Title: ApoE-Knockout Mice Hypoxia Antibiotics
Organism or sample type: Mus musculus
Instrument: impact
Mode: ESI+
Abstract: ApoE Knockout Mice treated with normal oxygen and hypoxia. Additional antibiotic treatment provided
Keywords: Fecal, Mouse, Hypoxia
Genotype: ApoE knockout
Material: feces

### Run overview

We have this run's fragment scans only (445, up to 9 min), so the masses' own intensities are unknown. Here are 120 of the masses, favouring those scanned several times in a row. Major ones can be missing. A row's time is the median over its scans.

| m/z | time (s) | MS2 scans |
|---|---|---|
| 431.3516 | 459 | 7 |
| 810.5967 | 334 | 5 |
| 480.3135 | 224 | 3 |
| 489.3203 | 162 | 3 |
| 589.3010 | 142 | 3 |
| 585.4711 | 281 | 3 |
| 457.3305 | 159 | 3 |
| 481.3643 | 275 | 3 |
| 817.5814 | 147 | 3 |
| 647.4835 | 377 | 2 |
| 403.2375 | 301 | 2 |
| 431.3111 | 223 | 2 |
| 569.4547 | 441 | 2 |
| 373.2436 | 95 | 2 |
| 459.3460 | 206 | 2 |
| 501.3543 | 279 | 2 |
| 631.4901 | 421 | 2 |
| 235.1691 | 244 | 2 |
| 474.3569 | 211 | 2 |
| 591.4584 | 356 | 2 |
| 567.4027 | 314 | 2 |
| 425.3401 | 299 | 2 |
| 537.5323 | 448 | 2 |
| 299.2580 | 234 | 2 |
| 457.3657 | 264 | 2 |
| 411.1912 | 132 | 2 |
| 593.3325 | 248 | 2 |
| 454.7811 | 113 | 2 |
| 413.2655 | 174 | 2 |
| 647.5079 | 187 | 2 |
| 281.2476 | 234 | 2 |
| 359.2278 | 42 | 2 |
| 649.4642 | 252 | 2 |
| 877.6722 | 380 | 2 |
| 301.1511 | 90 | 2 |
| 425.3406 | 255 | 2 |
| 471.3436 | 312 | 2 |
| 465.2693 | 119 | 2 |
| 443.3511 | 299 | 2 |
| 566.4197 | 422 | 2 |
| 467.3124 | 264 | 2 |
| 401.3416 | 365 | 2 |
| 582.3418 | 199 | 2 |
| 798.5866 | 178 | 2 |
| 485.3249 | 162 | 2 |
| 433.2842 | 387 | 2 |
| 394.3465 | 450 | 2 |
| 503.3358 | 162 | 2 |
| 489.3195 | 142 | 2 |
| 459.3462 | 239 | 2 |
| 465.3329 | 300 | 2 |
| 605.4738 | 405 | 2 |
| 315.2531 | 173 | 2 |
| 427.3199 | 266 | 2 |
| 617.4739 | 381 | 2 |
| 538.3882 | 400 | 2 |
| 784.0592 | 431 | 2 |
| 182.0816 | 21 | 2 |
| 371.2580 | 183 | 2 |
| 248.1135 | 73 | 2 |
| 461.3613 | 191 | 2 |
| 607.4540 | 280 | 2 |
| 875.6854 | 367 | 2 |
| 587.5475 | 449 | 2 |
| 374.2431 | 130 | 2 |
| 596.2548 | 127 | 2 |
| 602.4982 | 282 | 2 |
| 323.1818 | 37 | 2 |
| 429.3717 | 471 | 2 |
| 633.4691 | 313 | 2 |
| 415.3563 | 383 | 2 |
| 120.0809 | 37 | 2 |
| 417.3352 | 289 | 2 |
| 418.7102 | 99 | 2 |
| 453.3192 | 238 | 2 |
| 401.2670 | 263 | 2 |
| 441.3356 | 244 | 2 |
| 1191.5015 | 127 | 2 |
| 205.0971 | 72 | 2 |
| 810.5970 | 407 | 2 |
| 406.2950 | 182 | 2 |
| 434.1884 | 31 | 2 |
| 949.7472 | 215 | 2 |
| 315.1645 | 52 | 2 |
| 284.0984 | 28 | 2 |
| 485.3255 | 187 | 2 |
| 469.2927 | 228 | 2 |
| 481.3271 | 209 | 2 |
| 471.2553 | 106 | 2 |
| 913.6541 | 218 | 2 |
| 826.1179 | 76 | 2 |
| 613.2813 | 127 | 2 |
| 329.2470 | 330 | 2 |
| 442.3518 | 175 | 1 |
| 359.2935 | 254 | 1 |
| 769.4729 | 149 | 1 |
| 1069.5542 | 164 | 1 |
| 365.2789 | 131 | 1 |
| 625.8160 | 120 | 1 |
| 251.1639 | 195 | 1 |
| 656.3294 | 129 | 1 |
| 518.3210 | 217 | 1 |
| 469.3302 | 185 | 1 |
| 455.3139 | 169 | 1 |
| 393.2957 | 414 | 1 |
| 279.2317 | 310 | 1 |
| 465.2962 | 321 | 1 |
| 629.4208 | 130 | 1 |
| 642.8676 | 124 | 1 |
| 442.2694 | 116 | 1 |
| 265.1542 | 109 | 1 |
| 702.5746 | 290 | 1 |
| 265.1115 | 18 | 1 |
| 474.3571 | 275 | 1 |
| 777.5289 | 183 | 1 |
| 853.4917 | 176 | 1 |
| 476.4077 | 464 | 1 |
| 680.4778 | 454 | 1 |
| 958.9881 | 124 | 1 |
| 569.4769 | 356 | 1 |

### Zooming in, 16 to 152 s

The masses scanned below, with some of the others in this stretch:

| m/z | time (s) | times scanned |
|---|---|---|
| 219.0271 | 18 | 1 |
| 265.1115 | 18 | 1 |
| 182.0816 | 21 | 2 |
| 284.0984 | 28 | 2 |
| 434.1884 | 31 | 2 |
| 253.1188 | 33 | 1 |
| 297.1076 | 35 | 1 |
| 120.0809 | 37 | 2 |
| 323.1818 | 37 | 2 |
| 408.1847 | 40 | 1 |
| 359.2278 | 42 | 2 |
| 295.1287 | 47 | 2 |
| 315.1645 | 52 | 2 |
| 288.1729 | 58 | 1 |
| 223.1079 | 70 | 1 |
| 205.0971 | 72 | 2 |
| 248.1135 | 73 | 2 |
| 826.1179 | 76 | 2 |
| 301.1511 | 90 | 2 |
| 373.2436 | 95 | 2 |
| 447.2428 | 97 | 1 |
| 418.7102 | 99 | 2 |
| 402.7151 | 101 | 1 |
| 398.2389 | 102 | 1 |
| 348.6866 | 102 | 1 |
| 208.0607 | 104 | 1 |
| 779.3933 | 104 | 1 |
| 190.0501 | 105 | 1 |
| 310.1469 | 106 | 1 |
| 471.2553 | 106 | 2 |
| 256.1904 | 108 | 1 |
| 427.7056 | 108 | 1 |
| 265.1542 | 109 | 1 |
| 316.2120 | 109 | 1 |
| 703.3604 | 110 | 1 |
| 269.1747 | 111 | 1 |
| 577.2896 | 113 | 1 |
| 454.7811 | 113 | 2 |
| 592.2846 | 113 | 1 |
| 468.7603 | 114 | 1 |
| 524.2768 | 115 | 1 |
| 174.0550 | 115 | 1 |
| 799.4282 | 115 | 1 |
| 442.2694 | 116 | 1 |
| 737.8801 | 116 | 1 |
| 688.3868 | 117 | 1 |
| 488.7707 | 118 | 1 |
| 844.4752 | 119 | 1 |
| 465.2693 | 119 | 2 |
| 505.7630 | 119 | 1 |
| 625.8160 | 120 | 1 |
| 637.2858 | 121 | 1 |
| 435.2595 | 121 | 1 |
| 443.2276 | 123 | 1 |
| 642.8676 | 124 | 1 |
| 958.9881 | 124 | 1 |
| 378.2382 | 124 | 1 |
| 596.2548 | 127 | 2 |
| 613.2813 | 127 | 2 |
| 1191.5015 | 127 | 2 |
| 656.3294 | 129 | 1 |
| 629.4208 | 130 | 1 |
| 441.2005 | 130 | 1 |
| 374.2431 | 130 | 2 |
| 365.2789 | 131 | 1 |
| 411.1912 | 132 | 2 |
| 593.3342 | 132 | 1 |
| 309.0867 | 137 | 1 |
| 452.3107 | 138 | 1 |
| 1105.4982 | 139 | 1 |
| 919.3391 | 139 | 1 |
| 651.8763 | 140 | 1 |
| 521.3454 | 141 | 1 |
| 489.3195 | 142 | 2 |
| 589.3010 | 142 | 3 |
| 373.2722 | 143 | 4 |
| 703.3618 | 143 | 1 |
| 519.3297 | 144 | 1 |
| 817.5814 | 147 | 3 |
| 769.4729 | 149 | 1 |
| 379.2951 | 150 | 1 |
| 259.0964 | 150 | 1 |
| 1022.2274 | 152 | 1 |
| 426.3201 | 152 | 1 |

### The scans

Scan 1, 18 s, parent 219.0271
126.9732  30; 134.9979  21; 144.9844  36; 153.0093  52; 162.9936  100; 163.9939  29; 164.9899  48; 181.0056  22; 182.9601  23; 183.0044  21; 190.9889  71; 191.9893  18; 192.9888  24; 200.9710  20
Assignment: No confident match or formula.

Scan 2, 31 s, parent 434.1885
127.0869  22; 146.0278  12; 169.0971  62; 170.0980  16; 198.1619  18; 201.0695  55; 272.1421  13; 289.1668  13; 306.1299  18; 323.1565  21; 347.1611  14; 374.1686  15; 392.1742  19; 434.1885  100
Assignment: C17H32N5O4S2+; most likely C17H31N5O4S2 as [M+H]+. No structure assigned. A better scan would help confirm this. (p = 0.81).
Annotated peaks: 127.0869 C6H11N2O+ | 146.0278 C5H8NO2S+ | 169.0971 C8H13N2O2+ | 272.1421 C12H22N3O2S+ | 306.1299 C12H24N3O2S2+ | 323.1565 C12H27N4O2S2+ | 347.1611 C13H25N5O4S+• | 374.1686 C15H28N5O2S2+ loss of C2H4O2 | 434.1885 C17H32N5O4S2+ (precursor)

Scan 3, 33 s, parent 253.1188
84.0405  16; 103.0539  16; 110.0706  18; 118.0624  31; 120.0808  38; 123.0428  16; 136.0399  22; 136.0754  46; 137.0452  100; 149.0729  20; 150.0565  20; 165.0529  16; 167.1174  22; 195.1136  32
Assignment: Neutral losses: C3H2O3 to 167.1174. Low-mass fragments fit 120.0808 C8H10N+, 103.0539 C8H7+. Commonly read as 120.0808 (phenylalanine immonium), though other structures fit.

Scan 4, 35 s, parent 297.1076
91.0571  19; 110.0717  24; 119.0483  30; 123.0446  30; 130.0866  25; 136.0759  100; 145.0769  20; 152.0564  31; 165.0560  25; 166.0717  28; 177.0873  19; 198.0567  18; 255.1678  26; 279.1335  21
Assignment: Best ion formula, uncertain: C13H17N2O6+. (p = 0.61).
Annotated peaks: 119.0483 C8H7O+ | 123.0446 C7H7O2+ | 130.0866 C6H12NO2+ | 136.0759 C8H10NO+ | 165.0560 C12H7N+• | 166.0717 C5H12NO5+ | 177.0873 C6H13N2O4+
Structure candidates for C13H16N2O6 [M+H]+, most likely first: 0.35 Aspartyltyrosine, NC(CC(=O)O)C(=O)NC(Cc1ccc(O)cc1)C(=O)O | 0.06 Tyrosyl-Aspartate, NC(Cc1ccc(O)cc1)C(=O)NC(CC(=O)O)C(=O)O | 0.59 not listed

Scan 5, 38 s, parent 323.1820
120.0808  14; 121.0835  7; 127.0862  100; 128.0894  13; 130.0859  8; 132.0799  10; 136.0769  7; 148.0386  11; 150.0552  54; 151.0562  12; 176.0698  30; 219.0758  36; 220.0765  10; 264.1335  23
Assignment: Low-mass fragments fit 132.0799 C9H10N+, 120.0808 C8H10N+.

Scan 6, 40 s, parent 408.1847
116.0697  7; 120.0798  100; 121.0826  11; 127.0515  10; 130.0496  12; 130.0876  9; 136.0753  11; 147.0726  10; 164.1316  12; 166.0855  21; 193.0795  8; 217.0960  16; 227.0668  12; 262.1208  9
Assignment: C16H27N5NaO6+; most likely C16H27N5O6 as [M+Na]+. No structure assigned. This ion alone may not settle the call. (p = 0.73).
Annotated peaks: 116.0697 C5H10NO2+ | 120.0798 C8H10N+ | 130.0496 C5H8NO3+ | 136.0753 C8H10NO+ | 164.1316 C10H16N2+• | 166.0855 C9H12NO2+ | 217.0960 C12H13N2O2+

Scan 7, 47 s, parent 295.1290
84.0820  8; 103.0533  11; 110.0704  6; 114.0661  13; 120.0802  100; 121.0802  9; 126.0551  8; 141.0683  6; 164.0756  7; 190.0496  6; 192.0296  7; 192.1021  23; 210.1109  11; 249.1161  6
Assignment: C14H19N2O5+; most likely C14H18N2O5 as [M+H]+. No structure assigned. (p = 0.87).
Annotated peaks: 103.0533 C8H7+ | 120.0802 C8H10N+ | 126.0551 C6H8NO2+ | 190.0496 C10H8NO3+ | 192.0296 C9H6NO4+ | 192.1021 C11H14NO2+ | 210.1109 C11H16NO3+ loss of C3H3NO2
Structure candidates for C14H18N2O5 [M+H]+, most likely first: 0.07 Glutamylphenylalanine, NC(CCC(=O)NC(Cc1ccccc1)C(=O)O)C(=O)O | 0.03 CC(O)C(=O)NC(Cc1ccccc1)C(=O)NCC(=O)O (in silico) | 0.03 CC(O)C(=O)NCC(=O)NC(Cc1ccccc1)C(=O)O (in silico) | 0.87 not listed

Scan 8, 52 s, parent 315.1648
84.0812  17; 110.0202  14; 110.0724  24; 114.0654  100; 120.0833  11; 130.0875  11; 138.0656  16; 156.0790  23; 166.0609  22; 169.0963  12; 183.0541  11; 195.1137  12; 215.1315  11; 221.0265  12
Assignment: Low-mass fragments fit 138.0656 C6H8N3O+, 114.0654 C4H8N3O+, 84.0812 C5H10N+. Commonly read as 84.0812 (lysine or pipecolate immonium), though other structures fit.

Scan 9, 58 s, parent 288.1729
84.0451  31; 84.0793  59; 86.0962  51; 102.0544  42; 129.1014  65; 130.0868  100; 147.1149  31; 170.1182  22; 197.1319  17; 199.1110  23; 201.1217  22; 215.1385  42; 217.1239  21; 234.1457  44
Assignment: Low-mass fragments fit 170.1182 C9H16NO2+, 130.0868 C6H12NO2+, 102.0544 C4H8NO2+, 86.0962 C5H12N+, 84.0451 C4H6NO+. Commonly read as 86.0962 (leucine or isoleucine immonium), 84.0451 (glutamate or glutamine fragment), though other structures fit.

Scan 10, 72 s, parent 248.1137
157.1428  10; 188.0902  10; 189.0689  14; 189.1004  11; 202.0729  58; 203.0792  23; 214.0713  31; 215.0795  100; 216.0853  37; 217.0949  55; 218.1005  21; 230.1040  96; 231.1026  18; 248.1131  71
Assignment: C11H14N5O2+; most likely C11H13N5O2 as [M+H]+. No structure assigned. (p = 0.72).
Annotated peaks: 189.1004 C9H11N5+• | 202.0729 C9H8N5O+ loss of C2H6O | 214.0713 C10H8N5O+ | 215.0795 C10H9N5O+• | 217.0949 C10H11N5O+• | 230.1040 C11H12N5O+ loss of H2O | 248.1131 C11H14N5O2+ (precursor)
Structure candidates for C11H13N5O2 [M+H]+, most likely first: 0.17 CC(CO)c1cn2c3nc[nH]c3c(=O)n(C)c2n1 (in silico) | 0.83 not listed

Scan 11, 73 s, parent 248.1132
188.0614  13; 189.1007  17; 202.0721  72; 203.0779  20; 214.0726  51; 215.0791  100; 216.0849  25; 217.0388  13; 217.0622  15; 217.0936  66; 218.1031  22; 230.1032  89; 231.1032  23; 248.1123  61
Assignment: Best ion formula, uncertain: C11H14N5O2+. (p = 0.53).
Annotated peaks: 189.1007 C9H11N5+• | 202.0721 C9H8N5O+ loss of C2H6O | 214.0726 C10H8N5O+ | 215.0791 C10H9N5O+• | 218.1031 C10H12N5O+ loss of CH2O | 230.1032 C11H12N5O+ loss of H2O | 248.1123 C11H14N5O2+ (precursor)

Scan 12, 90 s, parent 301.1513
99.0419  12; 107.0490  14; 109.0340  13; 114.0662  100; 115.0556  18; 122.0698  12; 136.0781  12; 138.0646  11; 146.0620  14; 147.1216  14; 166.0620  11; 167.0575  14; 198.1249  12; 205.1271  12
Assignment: Unknown.

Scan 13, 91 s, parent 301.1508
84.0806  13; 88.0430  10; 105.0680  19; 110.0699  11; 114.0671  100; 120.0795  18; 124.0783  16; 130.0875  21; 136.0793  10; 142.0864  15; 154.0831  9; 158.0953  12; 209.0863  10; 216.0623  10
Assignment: Low-mass fragments fit 142.0864 C7H12NO2+, 84.0806 C5H10N+.

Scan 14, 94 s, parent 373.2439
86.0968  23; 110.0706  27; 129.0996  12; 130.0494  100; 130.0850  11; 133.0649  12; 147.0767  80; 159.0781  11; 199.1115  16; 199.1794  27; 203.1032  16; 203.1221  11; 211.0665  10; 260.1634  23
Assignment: C17H33N4O5+; most likely C17H32N4O5 as [M+H]+. No structure assigned. (p = 0.93). Class: Polypeptides. A better scan would help confirm this.
Annotated peaks: 86.0968 C5H12N+ | 110.0706 C5H8N3+ | 130.0494 C5H8NO3+ | 133.0649 C9H9O+ | 147.0767 C5H11N2O3+ | 159.0781 C9H9N3+• | 199.1115 C14H15O+ | 199.1794 C11H23N2O+ | 203.1032 C8H15N2O4+ | 260.1634 C16H22NO2+
Structure candidates for C17H32N4O5 [M+H]+, most likely first: 0.11 Leu-Leu-Gln, CC(C)CC(N)C(=O)NC(CC(C)C)C(=O)NC(CCC(N)=O)C(=O)O | 0.08 Ile-Ile-Gln, CCC(C)C(N)C(=O)NC(C(=O)NC(CCC(N)=O)C(=O)O)C(C)CC | 0.07 Leu-Ile-Gln, CCC(C)C(NC(=O)C(N)CC(C)C)C(=O)NC(CCC(N)=O)C(=O)O | 0.07 Ile-Leu-Gln, CCC(C)C(N)C(=O)NC(CC(C)C)C(=O)NC(CCC(N)=O)C(=O)O | 0.67 not listed

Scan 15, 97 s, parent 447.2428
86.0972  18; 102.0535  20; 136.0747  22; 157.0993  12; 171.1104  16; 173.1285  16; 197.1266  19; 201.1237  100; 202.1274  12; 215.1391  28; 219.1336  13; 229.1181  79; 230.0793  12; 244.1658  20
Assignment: Neutral losses: C8H13NO5 to 244.1658. Low-mass fragments fit 86.0972 C5H12N+. Commonly read as 86.0972 (leucine or isoleucine immonium), though other structures fit.

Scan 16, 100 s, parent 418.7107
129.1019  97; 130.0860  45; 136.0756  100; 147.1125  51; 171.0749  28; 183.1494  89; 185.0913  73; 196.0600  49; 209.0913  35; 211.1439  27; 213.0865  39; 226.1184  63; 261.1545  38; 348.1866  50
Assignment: Low-mass fragments fit 147.1125 C6H15N2O2+.

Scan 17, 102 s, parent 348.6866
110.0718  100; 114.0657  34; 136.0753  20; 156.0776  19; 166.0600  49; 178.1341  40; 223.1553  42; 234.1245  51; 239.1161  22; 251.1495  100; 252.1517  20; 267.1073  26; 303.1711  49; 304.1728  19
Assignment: Low-mass fragments fit 114.0657 C4H8N3O+.

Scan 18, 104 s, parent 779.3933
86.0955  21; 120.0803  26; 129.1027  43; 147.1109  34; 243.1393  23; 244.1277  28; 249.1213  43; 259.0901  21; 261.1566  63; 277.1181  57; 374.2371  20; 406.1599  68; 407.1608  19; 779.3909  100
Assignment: Low-mass fragments fit 129.1027 C6H13N2O+, 120.0803 C8H10N+, 86.0955 C5H12N+. Commonly read as 120.0803 (phenylalanine immonium), 86.0955 (leucine or isoleucine immonium), though other structures fit.

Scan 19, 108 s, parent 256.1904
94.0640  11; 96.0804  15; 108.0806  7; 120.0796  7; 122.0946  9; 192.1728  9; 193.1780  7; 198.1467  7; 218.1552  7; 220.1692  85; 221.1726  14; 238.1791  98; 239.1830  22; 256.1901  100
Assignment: C14H26NO3+; most likely C14H25NO3 as [M+H]+. No structure assigned. (p = 0.91).
Annotated peaks: 94.0640 C6H8N+ | 96.0804 C6H10N+ | 108.0806 C7H10N+ | 120.0796 C8H10N+ | 220.1692 C14H22NO+ loss of 2 H2O | 238.1791 C14H24NO2+ loss of H2O | 256.1901 C14H26NO3+ (precursor)

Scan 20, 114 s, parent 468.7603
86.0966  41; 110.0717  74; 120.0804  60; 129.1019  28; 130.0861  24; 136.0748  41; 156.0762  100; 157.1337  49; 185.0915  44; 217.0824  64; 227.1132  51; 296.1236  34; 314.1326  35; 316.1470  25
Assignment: Low-mass fragments fit 157.1337 C8H17N2O+, 156.0762 C6H10N3O2+, 120.0804 C8H10N+, 86.0966 C5H12N+. Commonly read as 120.0804 (phenylalanine immonium), 86.0966 (leucine or isoleucine immonium), though other structures fit.

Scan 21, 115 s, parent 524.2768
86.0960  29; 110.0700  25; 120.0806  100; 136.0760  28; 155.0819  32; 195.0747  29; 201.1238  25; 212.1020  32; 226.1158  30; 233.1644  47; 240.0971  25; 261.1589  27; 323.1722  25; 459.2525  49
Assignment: Low-mass fragments fit 136.0760 C8H10NO+, 120.0806 C8H10N+, 86.0960 C5H12N+. Commonly read as 136.0760 (tyrosine immonium), 120.0806 (phenylalanine immonium), 86.0960 (leucine or isoleucine immonium), though other structures fit.

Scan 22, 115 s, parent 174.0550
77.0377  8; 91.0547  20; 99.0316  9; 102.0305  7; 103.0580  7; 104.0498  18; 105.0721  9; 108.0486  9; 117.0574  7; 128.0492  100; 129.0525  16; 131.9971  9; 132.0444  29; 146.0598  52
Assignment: Composition C10H8NO2+; not identified further. (p = 1.00).
Annotated peaks: 77.0377 C6H5+ loss of C4H3NO2 | 91.0547 C7H7+ loss of C3HNO2 | 104.0498 C7H6N+ loss of C3H2O2 | 128.0492 C9H6N+ loss of CH2O2 | 132.0444 C8H6NO+ loss of C2H2O | 146.0598 C9H8NO+ loss of CO

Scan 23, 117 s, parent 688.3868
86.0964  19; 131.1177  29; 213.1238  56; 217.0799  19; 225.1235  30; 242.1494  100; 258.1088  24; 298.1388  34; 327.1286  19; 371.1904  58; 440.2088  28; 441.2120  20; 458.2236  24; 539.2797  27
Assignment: C30H54N7O11+; most likely C30H53N7O11 as [M+H]+. No structure assigned. (p = 0.93).
Annotated peaks: 86.0964 C5H12N+ | 131.1177 C6H15N2O+ | 213.1238 C10H17N2O3+ | 217.0799 C6H11N5O4+• | 225.1235 C11H17N2O3+ | 242.1494 C11H20N3O3+ | 440.2088 C14H30N7O9+ | 441.2120 C22H33O9+ | 458.2236 C19H32N5O8+ | 539.2797 C24H39N6O8+

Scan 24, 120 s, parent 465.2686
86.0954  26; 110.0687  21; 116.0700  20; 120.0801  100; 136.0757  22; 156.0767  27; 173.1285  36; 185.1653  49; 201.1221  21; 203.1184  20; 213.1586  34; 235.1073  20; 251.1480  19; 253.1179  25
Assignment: C23H37N4O6+; most likely C23H36N4O6 as [M+H]+. No structure assigned. A better scan would help confirm this. (p = 0.91).
Annotated peaks: 86.0954 C5H12N+ | 116.0700 C5H10NO2+ | 120.0801 C8H10N+ | 136.0757 C8H10NO+ | 156.0767 C6H10N3O2+ | 173.1285 C8H17N2O2+ | 185.1653 C10H21N2O+ | 201.1221 C9H17N2O3+ | 203.1184 C12H15N2O+ | 213.1586 C11H21N2O2+ | 235.1073 C12H15N2O3+ | 251.1480 C11H23O6+ | 253.1179 C12H17N2O4+
Structure candidates for C23H36N4O6 [M+H]+, most likely first: 0.12 CC(C)CC(NC(=O)C(N)C(C)C)C(=O)NC(Cc1ccccc1)C(=O)NC(CO)C(=O)O (in silico) | 0.05 CCC(C)C(NC(=O)C(N)C(C)C)C(=O)NC(Cc1ccccc1)C(=O)NC(CO)C(=O)O (in silico) | 0.83 not listed

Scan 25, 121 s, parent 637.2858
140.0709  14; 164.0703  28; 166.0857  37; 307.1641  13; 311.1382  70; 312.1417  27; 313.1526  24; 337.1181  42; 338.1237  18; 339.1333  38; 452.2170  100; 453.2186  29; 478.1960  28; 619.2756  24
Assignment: C33H41N4O9+; most likely C33H40N4O9 as [M+H]+. No structure assigned. (p = 0.93).
Annotated peaks: 140.0709 C7H10NO2+ | 164.0703 C9H10NO2+ | 166.0857 C9H12NO2+ | 307.1641 C16H23N2O4+ | 311.1382 C18H19N2O3+ | 313.1526 C18H21N2O3+ | 337.1181 C19H17N2O4+ | 339.1333 C19H19N2O4+ | 452.2170 C25H30N3O5+ | 478.1960 C26H28N3O6+ | 619.2756 C33H39N4O8+ loss of H2O
Structure candidates for C33H40N4O9 [M+H]+, most likely first: 0.06 CC1=C(CCC(=O)O)C(=Cc2[nH]c(CC3NC(=O)C(C(O)CO)=C3C)c(C)c2CCC(=O)O)N=C1C=C1NC(=O)C(C)=C1CCO (in silico) | 0.04 Cc1c(C=O)[nH]c(Cc2[nH]c3c(c2C)C(=O)C(C(=O)O)C3c2[nH]c(CC3NC(=O)C(CO)C3C)c(C)c2CCC(=O)O)c1CCO (in silico) | 0.90 not listed

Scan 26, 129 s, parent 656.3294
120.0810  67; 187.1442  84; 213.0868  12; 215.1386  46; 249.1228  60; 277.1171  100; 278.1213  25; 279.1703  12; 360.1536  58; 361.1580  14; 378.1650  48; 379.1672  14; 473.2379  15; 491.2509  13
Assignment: C33H46N5O9+; most likely C33H45N5O9 as [M+H]+. No structure assigned. (p = 0.99).
Annotated peaks: 120.0810 C8H10N+ | 187.1442 C9H19N2O2+ | 213.0868 C9H13N2O4+ | 215.1386 C10H19N2O3+ | 249.1228 C13H17N2O3+ | 277.1171 C14H17N2O4+ | 279.1703 C15H23N2O3+ | 360.1536 C18H22N3O5+ | 378.1650 C18H24N3O6+ | 473.2379 C24H33N4O6+
Structure candidates for C33H45N5O9 [M+H]+, most likely first: 0.12 CCC(C)C(NC(=O)C(NC(=O)C(CCC(=O)O)NC(=O)C(N)Cc1ccccc1)C(C)O)C(=O)NC(Cc1ccccc1)C(=O)O (in silico) | 0.07 CC(C)CC(NC(=O)C(NC(=O)C(CCC(=O)O)NC(=O)C(N)Cc1ccccc1)C(C)O)C(=O)NC(Cc1ccccc1)C(=O)O (in silico) | 0.81 not listed

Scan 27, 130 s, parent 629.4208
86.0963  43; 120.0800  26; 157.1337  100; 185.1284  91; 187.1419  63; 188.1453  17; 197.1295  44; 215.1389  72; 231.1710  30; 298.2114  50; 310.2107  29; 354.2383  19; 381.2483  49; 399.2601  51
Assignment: C30H57N6O8+; most likely C30H56N6O8 as [M+H]+. No structure assigned. (p = 0.78).
Annotated peaks: 86.0963 C5H12N+ | 120.0800 C8H10N+ | 157.1337 C8H17N2O+ | 185.1284 C9H17N2O2+ | 215.1389 C10H19N2O3+ | 231.1710 C11H23N2O3+ | 298.2114 C15H28N3O3+ | 354.2383 C18H32N3O4+ | 399.2601 C19H35N4O5+

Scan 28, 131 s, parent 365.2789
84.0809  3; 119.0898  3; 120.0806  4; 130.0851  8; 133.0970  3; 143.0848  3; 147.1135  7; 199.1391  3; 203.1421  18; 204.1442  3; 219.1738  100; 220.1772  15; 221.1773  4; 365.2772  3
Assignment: C21H37N2O3+; most likely C21H36N2O3 as [M+H]+. No structure assigned. (p = 0.92).
Annotated peaks: 120.0806 C8H10N+ | 130.0851 C6H12NO2+ | 147.1135 C6H15N2O2+ | 203.1421 C14H19O+ | 219.1738 C15H23O+ | 365.2772 C21H37N2O3+ (precursor)
Structure candidates for C21H36N2O3 [M+H]+, most likely first: 0.20 CC(C)(C)c1cc(CNCCCCC(N)C(=O)O)cc(C(C)(C)C)c1O (in silico) | 0.80 not listed

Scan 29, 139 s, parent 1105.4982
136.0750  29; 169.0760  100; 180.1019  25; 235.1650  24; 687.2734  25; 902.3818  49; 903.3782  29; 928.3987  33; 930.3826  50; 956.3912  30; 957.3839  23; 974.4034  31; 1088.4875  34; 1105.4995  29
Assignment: Unassigned.

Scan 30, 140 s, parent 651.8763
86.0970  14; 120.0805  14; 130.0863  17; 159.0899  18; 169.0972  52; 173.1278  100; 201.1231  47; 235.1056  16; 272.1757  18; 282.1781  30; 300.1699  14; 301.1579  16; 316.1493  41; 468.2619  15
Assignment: Low-mass fragments fit 130.0863 C6H12NO2+, 120.0805 C8H10N+, 86.0970 C5H12N+.

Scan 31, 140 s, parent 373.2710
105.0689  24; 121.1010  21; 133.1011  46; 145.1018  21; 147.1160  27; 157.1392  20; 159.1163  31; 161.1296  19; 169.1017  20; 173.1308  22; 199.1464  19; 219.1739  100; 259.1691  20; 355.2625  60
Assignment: Best ion formula, uncertain: C24H37O3+. (p = 0.80).
Annotated peaks: 105.0689 C8H9+ | 121.1010 C9H13+ | 133.1011 C10H13+ | 145.1018 C11H13+ | 147.1160 C11H15+ | 159.1163 C12H15+ | 169.1017 C13H13+ | 219.1739 C15H23O+ | 259.1691 C17H23O2+ | 355.2625 C24H35O2+ loss of H2O

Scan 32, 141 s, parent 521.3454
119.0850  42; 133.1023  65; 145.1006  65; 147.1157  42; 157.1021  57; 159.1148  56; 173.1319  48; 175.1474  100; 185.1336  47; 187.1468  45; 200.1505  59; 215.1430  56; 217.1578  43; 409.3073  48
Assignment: C30H49O7+; most likely C30H48O7 as [M+H]+. No structure assigned. (p = 0.92).
Annotated peaks: 119.0850 C9H11+ | 145.1006 C11H13+ | 147.1157 C11H15+ | 173.1319 C13H17+ | 175.1474 C13H19+ | 187.1468 C14H19+ | 215.1430 C15H19O+ | 217.1578 C15H21O+ | 409.3073 C28H41O2+

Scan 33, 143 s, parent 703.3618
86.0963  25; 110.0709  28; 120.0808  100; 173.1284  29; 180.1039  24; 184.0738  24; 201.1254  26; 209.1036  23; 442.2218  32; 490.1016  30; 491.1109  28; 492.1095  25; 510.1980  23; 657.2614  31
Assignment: Low-mass fragments fit 120.0808 C8H10N+, 86.0963 C5H12N+. Commonly read as 120.0808 (phenylalanine immonium), though other structures fit.

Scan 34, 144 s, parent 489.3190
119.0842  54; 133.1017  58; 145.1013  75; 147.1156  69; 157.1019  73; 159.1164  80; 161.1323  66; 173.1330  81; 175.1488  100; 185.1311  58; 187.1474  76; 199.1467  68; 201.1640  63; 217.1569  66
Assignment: Best ion formula, uncertain: C29H45O6+. (p = 0.59).
Annotated peaks: 133.1017 C10H13+ | 145.1013 C11H13+ | 157.1019 C12H13+ | 159.1164 C12H15+ | 161.1323 C12H17+ | 173.1330 C13H17+ | 175.1488 C13H19+ | 185.1311 C14H17+ | 187.1474 C14H19+ | 199.1467 C15H19+ | 201.1640 C15H21+
Structure candidates for C29H44O6 [M+H]+, most likely first: 0.27 CC1(C)CCC2(C(=O)O)CCC3=C(CCC4C3(C)CCC3C4(C)CC(O)C(O)C3(C)C(=O)O)C2C1 | 0.73 not listed

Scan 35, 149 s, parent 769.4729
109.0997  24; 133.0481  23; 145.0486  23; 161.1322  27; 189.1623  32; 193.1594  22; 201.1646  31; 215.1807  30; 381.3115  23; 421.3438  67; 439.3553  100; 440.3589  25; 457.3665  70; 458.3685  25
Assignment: C41H69O13+; most likely C41H68O13 as [M+H]+. No structure assigned. (p = 0.86). Class: Prenol lipids.
Annotated peaks: 145.0486 C6H9O4+ | 161.1322 C12H17+ | 189.1623 C14H21+ | 193.1594 C13H21O+ | 201.1646 C15H21+ | 421.3438 C30H45O+ | 439.3553 C30H47O2+ | 457.3665 C30H49O3+

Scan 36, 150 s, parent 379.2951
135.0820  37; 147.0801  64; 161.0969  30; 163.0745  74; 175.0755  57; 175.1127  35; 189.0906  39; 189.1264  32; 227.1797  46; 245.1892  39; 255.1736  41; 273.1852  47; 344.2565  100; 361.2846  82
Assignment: Best formula C22H38N2O3 as [M+H]+; not identified further.
Annotated peaks: 147.0801 C10H11O+ | 161.0969 C11H13O+ | 163.0745 C10H11O2+ | 175.0755 C11H11O2+ | 189.0906 C12H13O2+ | 189.1264 C13H17O+ | 245.1892 C17H25O+ | 344.2565 C22H34NO2+ loss of H2O + NH3 | 361.2846 C22H37N2O2+ loss of H2O

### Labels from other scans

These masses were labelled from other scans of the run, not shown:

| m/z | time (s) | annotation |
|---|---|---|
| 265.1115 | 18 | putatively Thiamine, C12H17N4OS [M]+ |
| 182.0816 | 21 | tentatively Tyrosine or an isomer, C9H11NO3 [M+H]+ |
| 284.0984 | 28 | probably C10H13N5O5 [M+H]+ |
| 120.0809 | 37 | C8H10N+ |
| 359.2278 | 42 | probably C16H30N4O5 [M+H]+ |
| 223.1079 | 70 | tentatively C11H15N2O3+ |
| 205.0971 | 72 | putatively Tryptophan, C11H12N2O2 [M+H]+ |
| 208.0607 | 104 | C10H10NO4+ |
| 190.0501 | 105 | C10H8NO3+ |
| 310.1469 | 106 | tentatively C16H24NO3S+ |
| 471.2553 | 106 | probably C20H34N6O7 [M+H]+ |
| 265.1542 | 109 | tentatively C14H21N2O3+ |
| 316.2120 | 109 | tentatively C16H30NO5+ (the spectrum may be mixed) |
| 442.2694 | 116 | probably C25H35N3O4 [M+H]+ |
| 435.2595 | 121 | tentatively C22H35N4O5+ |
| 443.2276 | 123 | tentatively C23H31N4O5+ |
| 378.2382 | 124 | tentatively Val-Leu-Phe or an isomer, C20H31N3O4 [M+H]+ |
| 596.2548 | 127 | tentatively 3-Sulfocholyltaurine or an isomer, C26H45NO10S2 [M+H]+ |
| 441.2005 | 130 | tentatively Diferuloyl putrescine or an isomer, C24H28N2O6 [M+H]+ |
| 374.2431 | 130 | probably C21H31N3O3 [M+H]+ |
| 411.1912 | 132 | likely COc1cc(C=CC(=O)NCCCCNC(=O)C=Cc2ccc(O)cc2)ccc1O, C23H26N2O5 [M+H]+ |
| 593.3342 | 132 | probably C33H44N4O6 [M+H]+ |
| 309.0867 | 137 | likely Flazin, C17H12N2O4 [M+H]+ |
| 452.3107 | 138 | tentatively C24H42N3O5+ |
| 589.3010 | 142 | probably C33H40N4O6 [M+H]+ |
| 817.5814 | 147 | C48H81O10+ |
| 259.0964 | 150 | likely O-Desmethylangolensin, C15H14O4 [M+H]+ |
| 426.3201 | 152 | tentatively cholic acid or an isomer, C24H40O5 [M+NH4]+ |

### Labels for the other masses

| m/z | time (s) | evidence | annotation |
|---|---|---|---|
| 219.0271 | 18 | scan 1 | unlabelled |
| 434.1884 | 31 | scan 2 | probably C17H31N5O4S2 [M+H]+ |
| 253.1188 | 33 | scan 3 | unlabelled |
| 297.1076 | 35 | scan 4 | tentatively C13H17N2O6+ |
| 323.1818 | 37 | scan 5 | unlabelled |
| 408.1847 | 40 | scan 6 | probably C16H27N5O6 [M+Na]+ |
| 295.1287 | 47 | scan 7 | probably C14H18N2O5 [M+H]+ |
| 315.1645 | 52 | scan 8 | unlabelled |
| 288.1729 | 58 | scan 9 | unlabelled |
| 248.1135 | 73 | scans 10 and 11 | probably C11H13N5O2 [M+H]+ |
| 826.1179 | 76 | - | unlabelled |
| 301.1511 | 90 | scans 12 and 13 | unlabelled |
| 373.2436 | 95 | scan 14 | probably C17H32N4O5 [M+H]+ |
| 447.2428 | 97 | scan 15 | unlabelled |
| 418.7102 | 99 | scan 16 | unlabelled |
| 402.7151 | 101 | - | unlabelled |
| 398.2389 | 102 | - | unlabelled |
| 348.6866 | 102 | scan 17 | unlabelled |
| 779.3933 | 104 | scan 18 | unlabelled |
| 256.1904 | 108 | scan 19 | probably C14H25NO3 [M+H]+ |
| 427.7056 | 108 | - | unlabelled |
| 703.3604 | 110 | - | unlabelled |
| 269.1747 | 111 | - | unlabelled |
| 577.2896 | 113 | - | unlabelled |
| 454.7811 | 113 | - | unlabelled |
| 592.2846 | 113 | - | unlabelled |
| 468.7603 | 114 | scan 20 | unlabelled |
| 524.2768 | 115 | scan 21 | unlabelled |
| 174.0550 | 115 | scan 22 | C10H8NO2+ |
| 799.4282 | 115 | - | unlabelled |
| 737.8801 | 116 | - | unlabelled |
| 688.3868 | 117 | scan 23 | probably C30H53N7O11 [M+H]+ |
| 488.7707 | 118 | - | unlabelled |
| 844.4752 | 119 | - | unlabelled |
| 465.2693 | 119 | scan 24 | probably C23H36N4O6 [M+H]+ |
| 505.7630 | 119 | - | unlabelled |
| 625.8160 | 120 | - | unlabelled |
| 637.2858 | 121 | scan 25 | probably C33H40N4O9 [M+H]+ |
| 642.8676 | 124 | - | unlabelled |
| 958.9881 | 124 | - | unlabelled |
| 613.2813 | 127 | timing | probably [M+NH4]+ of the molecule that gives 596.2548 (tentatively 3-Sulfocholyltaurine or an isomer) |
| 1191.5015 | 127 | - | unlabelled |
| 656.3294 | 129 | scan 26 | probably C33H45N5O9 [M+H]+ |
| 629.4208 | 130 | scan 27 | probably C30H56N6O8 [M+H]+ |
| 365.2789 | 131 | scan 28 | probably C21H36N2O3 [M+H]+ |
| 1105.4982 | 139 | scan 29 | unlabelled |
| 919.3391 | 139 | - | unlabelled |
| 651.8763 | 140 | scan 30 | unlabelled |
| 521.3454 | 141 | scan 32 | probably C30H48O7 [M+H]+ |
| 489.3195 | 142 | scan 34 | tentatively C29H45O6+ |
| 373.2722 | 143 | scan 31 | tentatively C24H37O3+ |
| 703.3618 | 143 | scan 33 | unlabelled |
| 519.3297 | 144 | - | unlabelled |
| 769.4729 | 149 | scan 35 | probably C41H68O13 [M+H]+ |
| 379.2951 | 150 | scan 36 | probably C22H38N2O3 [M+H]+ |
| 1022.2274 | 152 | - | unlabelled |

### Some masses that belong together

- At 127 s, 2 masses probably come from one molecule, tentatively 3-Sulfocholyltaurine or an isomer (C26H45NO10S2): 596.2548 [M+H]+ and 613.2813 [M+NH4]+.